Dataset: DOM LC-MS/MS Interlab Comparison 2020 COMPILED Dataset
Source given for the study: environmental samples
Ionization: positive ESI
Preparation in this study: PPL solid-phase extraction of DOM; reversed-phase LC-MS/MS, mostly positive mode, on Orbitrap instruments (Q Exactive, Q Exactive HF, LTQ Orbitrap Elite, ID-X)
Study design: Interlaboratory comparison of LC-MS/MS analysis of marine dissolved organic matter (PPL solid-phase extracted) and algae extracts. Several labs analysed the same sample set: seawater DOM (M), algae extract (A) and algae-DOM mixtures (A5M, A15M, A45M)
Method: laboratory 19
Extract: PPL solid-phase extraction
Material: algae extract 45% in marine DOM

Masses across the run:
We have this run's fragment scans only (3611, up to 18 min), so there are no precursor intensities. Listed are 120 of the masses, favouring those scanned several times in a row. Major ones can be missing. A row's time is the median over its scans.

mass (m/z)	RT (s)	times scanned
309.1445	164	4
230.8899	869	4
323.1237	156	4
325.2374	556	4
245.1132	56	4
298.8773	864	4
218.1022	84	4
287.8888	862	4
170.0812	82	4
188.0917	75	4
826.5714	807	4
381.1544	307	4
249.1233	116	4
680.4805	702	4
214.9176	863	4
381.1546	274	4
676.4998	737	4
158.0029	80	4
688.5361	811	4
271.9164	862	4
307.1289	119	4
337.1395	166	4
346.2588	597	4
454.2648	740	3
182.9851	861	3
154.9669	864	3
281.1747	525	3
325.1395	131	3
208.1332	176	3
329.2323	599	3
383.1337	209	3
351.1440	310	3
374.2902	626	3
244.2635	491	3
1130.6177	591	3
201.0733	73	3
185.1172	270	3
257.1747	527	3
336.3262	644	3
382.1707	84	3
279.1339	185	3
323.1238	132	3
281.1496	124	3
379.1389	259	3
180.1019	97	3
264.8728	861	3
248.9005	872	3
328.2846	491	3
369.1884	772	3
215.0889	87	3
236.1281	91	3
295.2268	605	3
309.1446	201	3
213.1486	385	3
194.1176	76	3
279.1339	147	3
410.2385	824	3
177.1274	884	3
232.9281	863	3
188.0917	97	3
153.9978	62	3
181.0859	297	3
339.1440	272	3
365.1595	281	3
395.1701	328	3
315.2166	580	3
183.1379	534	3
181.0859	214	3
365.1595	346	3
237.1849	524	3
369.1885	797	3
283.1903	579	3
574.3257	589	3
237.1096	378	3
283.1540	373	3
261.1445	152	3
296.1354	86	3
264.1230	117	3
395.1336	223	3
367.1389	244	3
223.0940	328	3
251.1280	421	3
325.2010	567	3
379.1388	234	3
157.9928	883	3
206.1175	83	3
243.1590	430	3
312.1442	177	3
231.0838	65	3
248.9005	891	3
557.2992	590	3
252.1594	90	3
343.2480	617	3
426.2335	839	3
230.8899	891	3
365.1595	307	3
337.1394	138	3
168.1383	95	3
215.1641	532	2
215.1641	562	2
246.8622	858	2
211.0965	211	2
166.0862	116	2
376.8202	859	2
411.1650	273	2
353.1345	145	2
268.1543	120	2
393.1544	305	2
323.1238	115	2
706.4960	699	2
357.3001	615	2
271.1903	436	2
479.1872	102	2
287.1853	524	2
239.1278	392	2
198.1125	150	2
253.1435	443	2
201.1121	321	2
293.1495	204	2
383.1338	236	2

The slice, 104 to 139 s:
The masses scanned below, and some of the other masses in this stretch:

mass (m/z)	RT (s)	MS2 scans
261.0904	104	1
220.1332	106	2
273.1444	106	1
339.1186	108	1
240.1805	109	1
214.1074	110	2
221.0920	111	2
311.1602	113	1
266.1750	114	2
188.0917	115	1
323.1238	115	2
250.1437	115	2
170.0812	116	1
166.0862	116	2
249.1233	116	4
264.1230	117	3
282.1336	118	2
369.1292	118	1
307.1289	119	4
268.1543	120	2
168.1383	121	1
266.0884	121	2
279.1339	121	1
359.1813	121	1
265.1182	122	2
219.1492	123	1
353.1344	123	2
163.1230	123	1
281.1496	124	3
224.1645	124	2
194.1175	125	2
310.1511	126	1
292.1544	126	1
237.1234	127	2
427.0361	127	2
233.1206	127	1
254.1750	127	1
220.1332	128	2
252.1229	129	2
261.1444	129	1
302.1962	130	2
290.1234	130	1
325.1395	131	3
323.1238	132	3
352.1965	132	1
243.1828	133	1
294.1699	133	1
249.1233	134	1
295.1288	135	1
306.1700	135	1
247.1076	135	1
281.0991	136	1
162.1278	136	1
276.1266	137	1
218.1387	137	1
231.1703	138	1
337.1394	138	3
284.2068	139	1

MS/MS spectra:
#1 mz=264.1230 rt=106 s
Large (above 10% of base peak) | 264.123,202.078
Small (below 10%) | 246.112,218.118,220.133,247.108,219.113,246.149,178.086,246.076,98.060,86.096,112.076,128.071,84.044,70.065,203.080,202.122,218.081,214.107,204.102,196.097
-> Ion C14H18NO4+, likely [M+H]+ of C14H17NO4; structure open. (p = 0.76).
Assigned peaks: 264.123 C14H18NO4+ (precursor); 246.112 C14H16NO3+ loss of H2O; 220.133 C13H18NO2+ loss of CO2; 218.118 C13H16NO2+ loss of CH2O2; 218.081 C12H12NO3+ loss of C2H6O; 214.107 C10H16NO4+ loss of C4H2; 204.102 C12H14NO2+ loss of C2H4O2; 202.122 C13H16NO+ loss of CH2O3; 196.097 C10H14NO3+ loss of C4H4O; 178.086 C10H12NO2+ loss of C4H6O2; 128.071 C6H10NO2+; 112.076 C6H10NO+; 98.060 C5H8NO+; 86.096 C5H12N+; 84.044 C4H6NO+; 70.065 C4H8N+

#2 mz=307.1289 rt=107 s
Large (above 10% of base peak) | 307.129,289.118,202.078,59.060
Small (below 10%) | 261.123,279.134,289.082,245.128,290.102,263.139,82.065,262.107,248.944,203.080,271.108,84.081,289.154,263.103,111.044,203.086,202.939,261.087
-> Ion C15H19N2O5+, likely [M+H]+ of C15H18N2O5; structure open. (p = 0.82).
Assigned peaks: 307.129 C15H19N2O5+ (precursor); 290.102 C15H16NO5+ loss of NH3; 289.118 C15H17N2O4+ loss of H2O; 279.134 C14H19N2O4+ loss of CO; 271.108 C15H15N2O3+ loss of 2 H2O; 263.139 C14H19N2O3+ loss of CO2; 263.103 C13H15N2O4+ loss of C2H4O; 262.107 C14H16NO4+ loss of CH3NO; 261.123 C14H17N2O3+ loss of CH2O2; 261.087 C13H13N2O4+ loss of C2H6O; 245.128 C14H17N2O2+ loss of CH2O3; 111.044 C6H7O2+; 84.081 C5H10N+; 82.065 C5H8N+; 59.060 C2H7N2+

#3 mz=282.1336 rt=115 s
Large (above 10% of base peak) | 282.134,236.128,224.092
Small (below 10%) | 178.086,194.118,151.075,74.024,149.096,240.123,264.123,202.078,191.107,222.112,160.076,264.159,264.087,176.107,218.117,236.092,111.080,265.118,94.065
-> Ion C14H20NO5+, likely [M+H]+ of C14H19NO5; structure open. (p = 0.93).
Candidates for C14H19NO5 [M+H]+, with the chance of each: CC(=O)C=CC=C(C)C1CNC(C(=O)O)C1CC(=O)O (in silico), p=0.22; something else, p=0.78
Assigned peaks: 282.134 C14H20NO5+ (precursor); 264.123 C14H18NO4+ loss of H2O; 240.123 C12H18NO4+ loss of C2H2O; 236.128 C13H18NO3+ loss of CH2O2; 236.092 C12H14NO4+ loss of C2H6O; 224.092 C11H14NO4+ loss of C3H6O; 222.112 C12H16NO3+ loss of C2H4O2; 218.117 C13H16NO2+ loss of CH2O2 + H2O; 194.118 C11H16NO2+ loss of C3H4O3; 191.107 C12H15O2+ loss of C2H5NO3; 178.086 C10H12NO2+; 176.107 C11H14NO+; 160.076 C10H10NO+; 151.075 C9H11O2+; 149.096 C10H13O+; 111.080 C7H11O+; 94.065 C6H8N+; 74.024 C2H4NO2+

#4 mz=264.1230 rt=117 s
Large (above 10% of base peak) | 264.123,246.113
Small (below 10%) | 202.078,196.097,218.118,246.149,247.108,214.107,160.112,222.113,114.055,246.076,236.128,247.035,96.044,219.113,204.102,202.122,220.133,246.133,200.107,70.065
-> Elutes with scan 3, and together they fit one molecule, C14H19NO5, as [M+H]+ there and [M+H-H2O]+ here. The ion is then C14H18NO4+.
Assigned peaks: 264.123 C14H18NO4+ (precursor); 246.113 C14H16NO3+ loss of H2O; 236.128 C13H18NO3+ loss of CO; 222.113 C12H16NO3+ loss of C2H2O; 220.133 C13H18NO2+ loss of CO2; 218.118 C13H16NO2+ loss of CH2O2; 214.107 C10H16NO4+ loss of C4H2; 204.102 C12H14NO2+ loss of C2H4O2; 202.122 C13H16NO+ loss of CH2O3; 200.107 C13H14NO+ loss of CH2O2 + H2O; 196.097 C10H14NO3+ loss of C4H4O; 160.112 C11H14N+; 114.055 C5H8NO2+; 96.044 C5H6NO+; 70.065 C4H8N+

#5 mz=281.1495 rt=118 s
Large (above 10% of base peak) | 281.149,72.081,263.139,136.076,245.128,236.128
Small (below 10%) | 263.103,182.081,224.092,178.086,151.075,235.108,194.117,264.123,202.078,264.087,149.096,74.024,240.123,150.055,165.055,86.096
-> The ion is C14H21N2O4+. (p = 1.00).
Assigned peaks: 281.149 C14H21N2O4+ (precursor); 264.123 C14H18NO4+ loss of NH3; 263.139 C14H19N2O3+ loss of H2O; 245.128 C14H17N2O2+ loss of 2 H2O; 240.123 C12H18NO4+ loss of C2H3N; 236.128 C13H18NO3+ loss of CH3NO; 235.108 C12H15N2O3+ loss of C2H6O; 224.092 C11H14NO4+ loss of C3H7N; 194.117 C11H16NO2+ loss of C3H5NO2; 182.081 C9H12NO3+ loss of C5H9NO; 178.086 C10H12NO2+; 165.055 C9H9O3+; 151.075 C9H11O2+; 150.055 C8H8NO2+; 149.096 C10H13O+; 136.076 C8H10NO+; 86.096 C5H12N+; 74.024 C2H4NO2+; 72.081 C4H10N+

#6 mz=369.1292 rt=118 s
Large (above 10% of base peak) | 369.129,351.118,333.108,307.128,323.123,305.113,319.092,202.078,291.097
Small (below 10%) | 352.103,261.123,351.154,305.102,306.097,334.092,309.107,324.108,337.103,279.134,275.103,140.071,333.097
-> Ion C16H21N2O8+, likely [M+H]+ of C16H20N2O8; structure open. (p = 0.82).
Assigned peaks: 369.129 C16H21N2O8+ (precursor); 352.103 C16H18NO8+ loss of NH3; 351.118 C16H19N2O7+ loss of H2O; 337.103 C15H17N2O7+ loss of CH4O; 334.092 C16H16NO7+ loss of H2O + NH3; 333.108 C16H17N2O6+ loss of 2 H2O; 324.108 C15H18NO7+ loss of CH3NO; 323.123 C15H19N2O6+ loss of CH2O2; 319.092 C15H15N2O6+; 309.107 C14H17N2O6+ loss of C2H4O2; 307.128 C15H19N2O5+ loss of CH2O3; 306.097 C15H16NO6+ loss of CH5NO2; 305.113 C15H17N2O5+ loss of CH2O2 + H2O; 291.097 C14H15N2O5+ loss of C2H6O3; 279.134 C14H19N2O4+ loss of C2H2O4; 275.103 C14H15N2O4+ loss of C2H6O4; 261.123 C14H17N2O3+; 140.071 C7H10NO2+

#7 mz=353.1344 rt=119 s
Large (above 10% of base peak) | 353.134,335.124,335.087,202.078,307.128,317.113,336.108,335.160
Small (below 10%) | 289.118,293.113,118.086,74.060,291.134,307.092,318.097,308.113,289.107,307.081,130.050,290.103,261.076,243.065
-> The ion is C16H21N2O7+. (p = 0.93).
Assigned peaks: 353.134 C16H21N2O7+ (precursor); 336.108 C16H18NO7+ loss of NH3; 335.124 C16H19N2O6+ loss of H2O; 318.097 C16H16NO6+ loss of H2O + NH3; 317.113 C16H17N2O5+ loss of 2 H2O; 308.113 C15H18NO6+ loss of CH3NO; 307.128 C15H19N2O5+ loss of CH2O2; 307.092 C14H15N2O6+ loss of C2H6O; 307.081 C15H15O7+ loss of CH6N2; 293.113 C14H17N2O5+ loss of C2H4O2; 291.134 C15H19N2O4+ loss of CH2O3; 290.103 C15H16NO5+ loss of CH5NO2; 289.118 C15H17N2O4+ loss of CH2O2 + H2O; 261.076 C14H13O5+ loss of C2H8N2O2; 243.065 C14H11O4+; 130.050 C5H8NO3+; 118.086 C5H12NO2+; 74.060 C3H8NO+

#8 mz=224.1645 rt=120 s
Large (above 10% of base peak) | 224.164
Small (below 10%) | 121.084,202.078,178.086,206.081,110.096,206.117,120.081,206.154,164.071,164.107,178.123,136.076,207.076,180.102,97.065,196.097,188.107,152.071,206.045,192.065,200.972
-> Best ion formula, uncertain: C13H22NO2+. This scan alone may not settle the call.

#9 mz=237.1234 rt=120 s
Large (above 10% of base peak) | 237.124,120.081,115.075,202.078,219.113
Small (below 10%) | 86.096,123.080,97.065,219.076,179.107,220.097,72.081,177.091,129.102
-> Ion C12H17N2O3+, likely [M+H]+ of C12H16N2O3; structure open. (p = 0.86).
Assigned peaks: 237.124 C12H17N2O3+ (precursor); 220.097 C12H14NO3+ loss of NH3; 219.113 C12H15N2O2+ loss of H2O; 179.107 C11H15O2+ loss of CH2N2O; 177.091 C11H13O2+ loss of CH4N2O; 129.102 C6H13N2O+; 120.081 C8H10N+; 115.075 C6H11O2+; 97.065 C6H9O+; 86.096 C5H12N+; 72.081 C4H10N+

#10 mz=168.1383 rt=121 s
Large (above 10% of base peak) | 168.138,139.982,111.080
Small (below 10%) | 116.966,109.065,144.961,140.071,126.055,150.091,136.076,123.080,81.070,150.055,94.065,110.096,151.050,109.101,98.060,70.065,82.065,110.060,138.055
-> Best ion formula, uncertain: C10H18NO+. This scan alone may not settle the call.

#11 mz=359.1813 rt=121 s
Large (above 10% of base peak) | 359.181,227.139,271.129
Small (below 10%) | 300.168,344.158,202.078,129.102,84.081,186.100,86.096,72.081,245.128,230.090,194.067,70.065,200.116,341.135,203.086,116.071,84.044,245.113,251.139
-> Ion C16H27N2O7+, likely [M+H]+ of C16H26N2O7; structure open. (p = 0.73).
Assigned peaks: 359.181 C16H27N2O7+ (precursor); 344.158 C15H24N2O7+•; 300.168 C14H24N2O5+•; 271.129 C12H19N2O5+ loss of C4H8O2; 251.139 C13H19N2O3+; 245.128 C14H17N2O2+; 245.113 C10H17N2O5+; 227.139 C11H19N2O3+; 129.102 C6H13N2O+; 116.071 C5H10NO2+; 86.096 C5H12N+; 84.081 C5H10N+; 84.044 C4H6NO+; 72.081 C4H10N+; 70.065 C4H8N+

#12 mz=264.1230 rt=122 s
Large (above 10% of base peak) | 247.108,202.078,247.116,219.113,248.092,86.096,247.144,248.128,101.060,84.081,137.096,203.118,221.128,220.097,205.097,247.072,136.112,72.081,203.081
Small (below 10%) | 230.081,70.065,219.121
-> Comes out with scan 3, and the two masses fit one molecule, C14H19NO5, as [M+H]+ there and [M+H-H2O]+ here. So this ion is probably C14H18NO4+.

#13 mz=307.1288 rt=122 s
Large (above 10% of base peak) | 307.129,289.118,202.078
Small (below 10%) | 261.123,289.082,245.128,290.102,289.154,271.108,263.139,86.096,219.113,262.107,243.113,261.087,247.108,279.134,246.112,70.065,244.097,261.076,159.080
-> The ion is C15H19N2O5+. (p = 1.00).
Assigned peaks: 307.129 C15H19N2O5+ (precursor); 290.102 C15H16NO5+ loss of NH3; 289.118 C15H17N2O4+ loss of H2O; 279.134 C14H19N2O4+ loss of CO; 271.108 C15H15N2O3+ loss of 2 H2O; 263.139 C14H19N2O3+ loss of CO2; 262.107 C14H16NO4+ loss of CH3NO; 261.123 C14H17N2O3+ loss of CH2O2; 261.087 C13H13N2O4+ loss of C2H6O; 261.076 C14H13O5+ loss of CH6N2; 247.108 C13H15N2O3+ loss of C2H4O2; 246.112 C14H16NO3+ loss of CH3NO2; 245.128 C14H17N2O2+ loss of CH2O3; 244.097 C14H14NO3+ loss of CH5NO2; 243.113 C14H15N2O2+ loss of CH2O2 + H2O; 219.113 C12H15N2O2+ loss of C3H4O3; 159.080 C11H11O+; 86.096 C5H12N+; 70.065 C4H8N+

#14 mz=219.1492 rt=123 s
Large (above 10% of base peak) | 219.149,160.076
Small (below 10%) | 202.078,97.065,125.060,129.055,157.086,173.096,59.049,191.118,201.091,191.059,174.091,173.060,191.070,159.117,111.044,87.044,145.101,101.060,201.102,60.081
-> Ion C13H19N2O+, likely [M+H]+ of C13H18N2O; structure open. (p = 0.76).
Assigned peaks: 219.149 C13H19N2O+ (precursor); 191.118 C11H15N2O+ loss of C2H4; 174.091 C11H12NO+ loss of C2H7N; 173.096 C12H13O+ loss of CH6N2; 160.076 C10H10NO+ loss of C3H9N; 159.117 C12H15+ loss of CH4N2O; 145.101 C11H13+ loss of C2H6N2O; 97.065 C6H9O+; 60.081 C3H10N+; 59.049 C3H7O+

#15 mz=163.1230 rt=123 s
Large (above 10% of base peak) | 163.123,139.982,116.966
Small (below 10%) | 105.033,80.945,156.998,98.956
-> The ion is C10H15N2+. This ion alone may not settle the call.

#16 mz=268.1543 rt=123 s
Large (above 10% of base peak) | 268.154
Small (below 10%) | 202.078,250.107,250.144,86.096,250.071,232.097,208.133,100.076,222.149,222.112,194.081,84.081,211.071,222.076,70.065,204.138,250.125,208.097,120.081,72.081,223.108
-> Best ion formula, uncertain: C14H22NO4+. (p = 0.59).
Assigned peaks: 268.154 C14H22NO4+ (precursor); 250.144 C14H20NO3+ loss of H2O; 222.149 C13H20NO2+ loss of CH2O2; 222.112 C12H16NO3+ loss of C2H6O; 208.133 C12H18NO2+ loss of C2H4O2; 208.097 C11H14NO3+ loss of C3H8O; 204.138 C13H18NO+ loss of CH2O2 + H2O; 194.081 C10H12NO3+ loss of C4H10O; 120.081 C8H10N+; 100.076 C5H10NO+; 86.096 C5H12N+; 84.081 C5H10N+; 72.081 C4H10N+; 70.065 C4H8N+

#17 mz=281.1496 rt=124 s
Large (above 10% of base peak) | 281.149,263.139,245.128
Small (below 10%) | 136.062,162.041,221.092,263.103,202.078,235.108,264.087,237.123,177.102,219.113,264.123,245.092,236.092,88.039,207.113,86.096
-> Best ion formula, uncertain: C14H21N2O4+. (p = 0.57).
Assigned peaks: 281.149 C14H21N2O4+ (precursor); 264.123 C14H18NO4+ loss of NH3; 263.139 C14H19N2O3+ loss of H2O; 245.128 C14H17N2O2+ loss of 2 H2O; 237.123 C12H17N2O3+ loss of C2H4O; 236.092 C12H14NO4+ loss of C2H7N; 235.108 C12H15N2O3+ loss of C2H6O; 221.092 C11H13N2O3+ loss of C3H8O; 219.113 C12H15N2O2+ loss of C2H6O2; 207.113 C11H15N2O2+ loss of C3H6O2; 177.102 C10H13N2O+; 88.039 C3H6NO2+; 86.096 C5H12N+

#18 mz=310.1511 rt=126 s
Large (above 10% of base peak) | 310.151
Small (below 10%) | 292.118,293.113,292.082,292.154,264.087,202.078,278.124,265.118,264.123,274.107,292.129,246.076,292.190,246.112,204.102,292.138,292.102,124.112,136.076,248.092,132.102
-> Likely calcium adduct ion: CaC15H28NOS+. (p = 0.55)

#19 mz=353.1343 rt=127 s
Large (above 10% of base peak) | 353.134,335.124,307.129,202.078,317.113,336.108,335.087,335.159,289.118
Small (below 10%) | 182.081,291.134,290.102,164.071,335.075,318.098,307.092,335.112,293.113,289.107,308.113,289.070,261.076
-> The ion is C16H21N2O7+. (p = 0.95).
Assigned peaks: 353.134 C16H21N2O7+ (precursor); 336.108 C16H18NO7+ loss of NH3; 335.124 C16H19N2O6+ loss of H2O; 318.098 C16H16NO6+ loss of H2O + NH3; 317.113 C16H17N2O5+ loss of 2 H2O; 308.113 C15H18NO6+ loss of CH3NO; 307.129 C15H19N2O5+ loss of CH2O2; 307.092 C14H15N2O6+ loss of C2H6O; 293.113 C14H17N2O5+ loss of C2H4O2; 291.134 C15H19N2O4+ loss of CH2O3; 290.102 C15H16NO5+ loss of CH5NO2; 289.118 C15H17N2O4+ loss of CH2O2 + H2O; 289.070 C15H13O6+; 261.076 C14H13O5+ loss of C2H8N2O2; 182.081 C9H12NO3+; 164.071 C9H10NO2+

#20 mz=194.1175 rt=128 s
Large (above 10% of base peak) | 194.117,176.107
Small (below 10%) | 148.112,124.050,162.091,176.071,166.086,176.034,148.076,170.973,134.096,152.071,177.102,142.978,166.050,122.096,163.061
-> The ion is C11H16NO2+. (p = 0.99).
Assigned peaks: 194.117 C11H16NO2+ (precursor); 176.107 C11H14NO+ loss of H2O; 166.086 C9H12NO2+ loss of C2H4; 162.091 C10H12NO+ loss of CH4O; 152.071 C8H10NO2+ loss of C3H6; 148.112 C10H14N+ loss of CH2O2; 148.076 C9H10NO+ loss of C2H6O; 134.096 C9H12N+ loss of C2H4O2; 122.096 C8H12N+ loss of C3H4O2

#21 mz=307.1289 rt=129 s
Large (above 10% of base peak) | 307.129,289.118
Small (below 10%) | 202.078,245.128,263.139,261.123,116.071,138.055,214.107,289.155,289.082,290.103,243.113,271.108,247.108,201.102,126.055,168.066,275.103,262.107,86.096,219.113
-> The ion is C15H19N2O5+. (p = 0.97).
Assigned peaks: 307.129 C15H19N2O5+ (precursor); 290.103 C15H16NO5+ loss of NH3; 289.118 C15H17N2O4+ loss of H2O; 275.103 C14H15N2O4+ loss of CH4O; 271.108 C15H15N2O3+ loss of 2 H2O; 263.139 C14H19N2O3+ loss of CO2; 262.107 C14H16NO4+ loss of CH3NO; 261.123 C14H17N2O3+ loss of CH2O2; 247.108 C13H15N2O3+ loss of C2H4O2; 245.128 C14H17N2O2+ loss of CH2O3; 243.113 C14H15N2O2+ loss of CH2O2 + H2O; 219.113 C12H15N2O2+ loss of C3H4O3; 214.107 C10H16NO4+ loss of C5H3NO; 201.102 C12H13N2O+; 168.066 C8H10NO3+; 138.055 C7H8NO2+; 126.055 C6H8NO2+; 116.071 C5H10NO2+; 86.096 C5H12N+

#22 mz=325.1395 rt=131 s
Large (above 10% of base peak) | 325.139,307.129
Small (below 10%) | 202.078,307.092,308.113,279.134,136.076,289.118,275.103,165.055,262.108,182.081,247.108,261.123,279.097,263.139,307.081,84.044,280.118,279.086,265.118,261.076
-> Ion C15H21N2O6+, likely [M+H]+ of C15H20N2O6; structure open. (p = 0.76).
Assigned peaks: 325.139 C15H21N2O6+ (precursor); 308.113 C15H18NO6+ loss of NH3; 307.129 C15H19N2O5+ loss of H2O; 289.118 C15H17N2O4+ loss of 2 H2O; 280.118 C14H18NO5+ loss of CH3NO; 279.134 C14H19N2O4+ loss of CH2O2; 279.097 C13H15N2O5+ loss of C2H6O; 279.086 C14H15O6+ loss of CH6N2; 275.103 C14H15N2O4+; 265.118 C13H17N2O4+ loss of C2H4O2; 263.139 C14H19N2O3+ loss of CH2O3; 262.108 C14H16NO4+ loss of CH5NO2; 261.123 C14H17N2O3+ loss of CH2O2 + H2O; 261.076 C14H13O5+; 247.108 C13H15N2O3+ loss of C2H6O3; 182.081 C9H12NO3+; 165.055 C9H9O3+; 136.076 C8H10NO+; 84.044 C4H6NO+

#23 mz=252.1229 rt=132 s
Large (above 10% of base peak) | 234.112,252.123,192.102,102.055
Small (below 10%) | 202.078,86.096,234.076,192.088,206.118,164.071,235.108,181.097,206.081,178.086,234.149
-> Ion C13H18NO4+, likely [M+H]+ of C13H17NO4; structure open. (p = 0.88).
Assigned peaks: 252.123 C13H18NO4+ (precursor); 234.112 C13H16NO3+ loss of H2O; 206.118 C12H16NO2+ loss of CH2O2; 206.081 C11H12NO3+ loss of C2H6O; 192.102 C11H14NO2+ loss of C2H4O2; 178.086 C10H12NO2+ loss of C3H6O2; 164.071 C9H10NO2+ loss of C4H8O2; 102.055 C4H8NO2+; 86.096 C5H12N+

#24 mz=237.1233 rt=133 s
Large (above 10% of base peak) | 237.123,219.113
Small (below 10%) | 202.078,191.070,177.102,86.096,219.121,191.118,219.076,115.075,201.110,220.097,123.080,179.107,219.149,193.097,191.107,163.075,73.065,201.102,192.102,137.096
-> The ion is C12H17N2O3+. (p = 0.98).
Assigned peaks: 237.123 C12H17N2O3+ (precursor); 220.097 C12H14NO3+ loss of NH3; 219.113 C12H15N2O2+ loss of H2O; 201.102 C12H13N2O+ loss of 2 H2O; 193.097 C10H13N2O2+ loss of C2H4O; 192.102 C11H14NO2+ loss of CH3NO; 191.118 C11H15N2O+ loss of CH2O2; 191.070 C11H11O3+ loss of CH6N2; 179.107 C11H15O2+ loss of CH2N2O; 177.102 C10H13N2O+ loss of C2H4O2; 163.075 C10H11O2+ loss of C2H6N2O; 115.075 C6H11O2+; 86.096 C5H12N+; 73.065 C4H9O+

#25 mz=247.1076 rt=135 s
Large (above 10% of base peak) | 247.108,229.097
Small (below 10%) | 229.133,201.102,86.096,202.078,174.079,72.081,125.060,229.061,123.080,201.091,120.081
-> Ion C13H15N2O3+, likely [M+H]+ of C13H14N2O3; structure open. (p = 0.90).
Assigned peaks: 247.108 C13H15N2O3+ (precursor); 229.097 C13H13N2O2+ loss of H2O; 201.102 C12H13N2O+ loss of CH2O2; 125.060 C7H9O2+; 120.081 C8H10N+; 72.081 C4H10N+

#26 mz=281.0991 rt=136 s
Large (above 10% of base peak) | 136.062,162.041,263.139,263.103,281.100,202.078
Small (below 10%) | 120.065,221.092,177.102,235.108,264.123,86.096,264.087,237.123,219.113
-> Best ion formula, uncertain: C12H18NaO6+. This ion alone may not settle the call. Much of the strong signal is not assigned to this ion.

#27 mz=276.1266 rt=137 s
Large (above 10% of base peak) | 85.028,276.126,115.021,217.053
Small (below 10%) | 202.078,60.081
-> Best ion formula, uncertain: C12H22NO4S+. (p = 0.88).
Assigned peaks: 276.126 C12H22NO4S+ (precursor); 217.053 C9H13O4S+ loss of C3H9N; 115.021 C5H7OS+; 85.028 C4H5O2+; 60.081 C3H10N+

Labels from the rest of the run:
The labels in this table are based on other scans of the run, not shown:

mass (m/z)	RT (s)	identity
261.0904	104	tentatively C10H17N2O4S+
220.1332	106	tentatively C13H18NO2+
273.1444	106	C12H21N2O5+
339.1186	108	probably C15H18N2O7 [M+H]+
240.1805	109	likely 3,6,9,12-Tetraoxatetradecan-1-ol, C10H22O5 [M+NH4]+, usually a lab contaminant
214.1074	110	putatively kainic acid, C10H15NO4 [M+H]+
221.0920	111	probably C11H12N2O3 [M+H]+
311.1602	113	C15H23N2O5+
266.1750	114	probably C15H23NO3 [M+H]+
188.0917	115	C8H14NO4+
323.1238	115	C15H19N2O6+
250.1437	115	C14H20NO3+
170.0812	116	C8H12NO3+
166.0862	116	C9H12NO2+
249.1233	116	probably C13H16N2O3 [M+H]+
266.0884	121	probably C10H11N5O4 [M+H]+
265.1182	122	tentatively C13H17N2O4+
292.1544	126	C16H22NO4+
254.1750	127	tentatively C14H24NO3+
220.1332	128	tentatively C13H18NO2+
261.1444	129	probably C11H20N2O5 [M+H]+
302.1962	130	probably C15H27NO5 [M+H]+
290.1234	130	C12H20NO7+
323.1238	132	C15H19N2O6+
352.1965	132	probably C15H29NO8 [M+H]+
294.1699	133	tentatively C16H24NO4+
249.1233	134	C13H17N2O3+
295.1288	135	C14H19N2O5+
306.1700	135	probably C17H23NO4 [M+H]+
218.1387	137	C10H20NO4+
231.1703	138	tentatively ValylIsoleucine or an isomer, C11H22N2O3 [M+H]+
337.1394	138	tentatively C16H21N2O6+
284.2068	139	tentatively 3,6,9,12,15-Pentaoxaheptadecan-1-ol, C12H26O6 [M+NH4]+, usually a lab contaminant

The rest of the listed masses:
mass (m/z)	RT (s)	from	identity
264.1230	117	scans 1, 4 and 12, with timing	probably [M+H-H2O]+ of the molecule that gives 282.1336 (C14H19NO5)
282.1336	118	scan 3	probably C14H19NO5 [M+H]+
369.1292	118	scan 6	probably C16H20N2O8 [M+H]+
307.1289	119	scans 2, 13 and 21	probably C15H18N2O5 [M+H]+
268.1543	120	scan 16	tentatively C14H22NO4+
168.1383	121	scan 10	tentatively C10H18NO+
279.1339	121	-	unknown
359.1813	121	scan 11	probably C16H26N2O7 [M+H]+
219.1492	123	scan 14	probably C13H18N2O [M+H]+
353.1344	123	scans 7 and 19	C16H21N2O7+
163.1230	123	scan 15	probably C10H15N2+
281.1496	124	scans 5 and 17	C14H21N2O4+
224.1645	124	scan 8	tentatively C13H22NO2+
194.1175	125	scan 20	C11H16NO2+
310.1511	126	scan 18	probably a calcium adduct ion
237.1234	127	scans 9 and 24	probably C12H16N2O3 [M+H]+
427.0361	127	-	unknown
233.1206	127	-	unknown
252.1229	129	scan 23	probably C13H17NO4 [M+H]+
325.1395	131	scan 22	probably C15H20N2O6 [M+H]+
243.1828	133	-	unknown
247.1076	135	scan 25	probably C13H14N2O3 [M+H]+
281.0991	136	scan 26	tentatively C12H18NaO6+ (the spectrum may be mixed)
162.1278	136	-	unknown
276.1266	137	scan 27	tentatively C12H22NO4S+

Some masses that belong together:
- At 118 s, 2 masses probably come from one molecule, C14H19NO5: 282.1336 [M+H]+ and 264.1230 [M+H-H2O]+.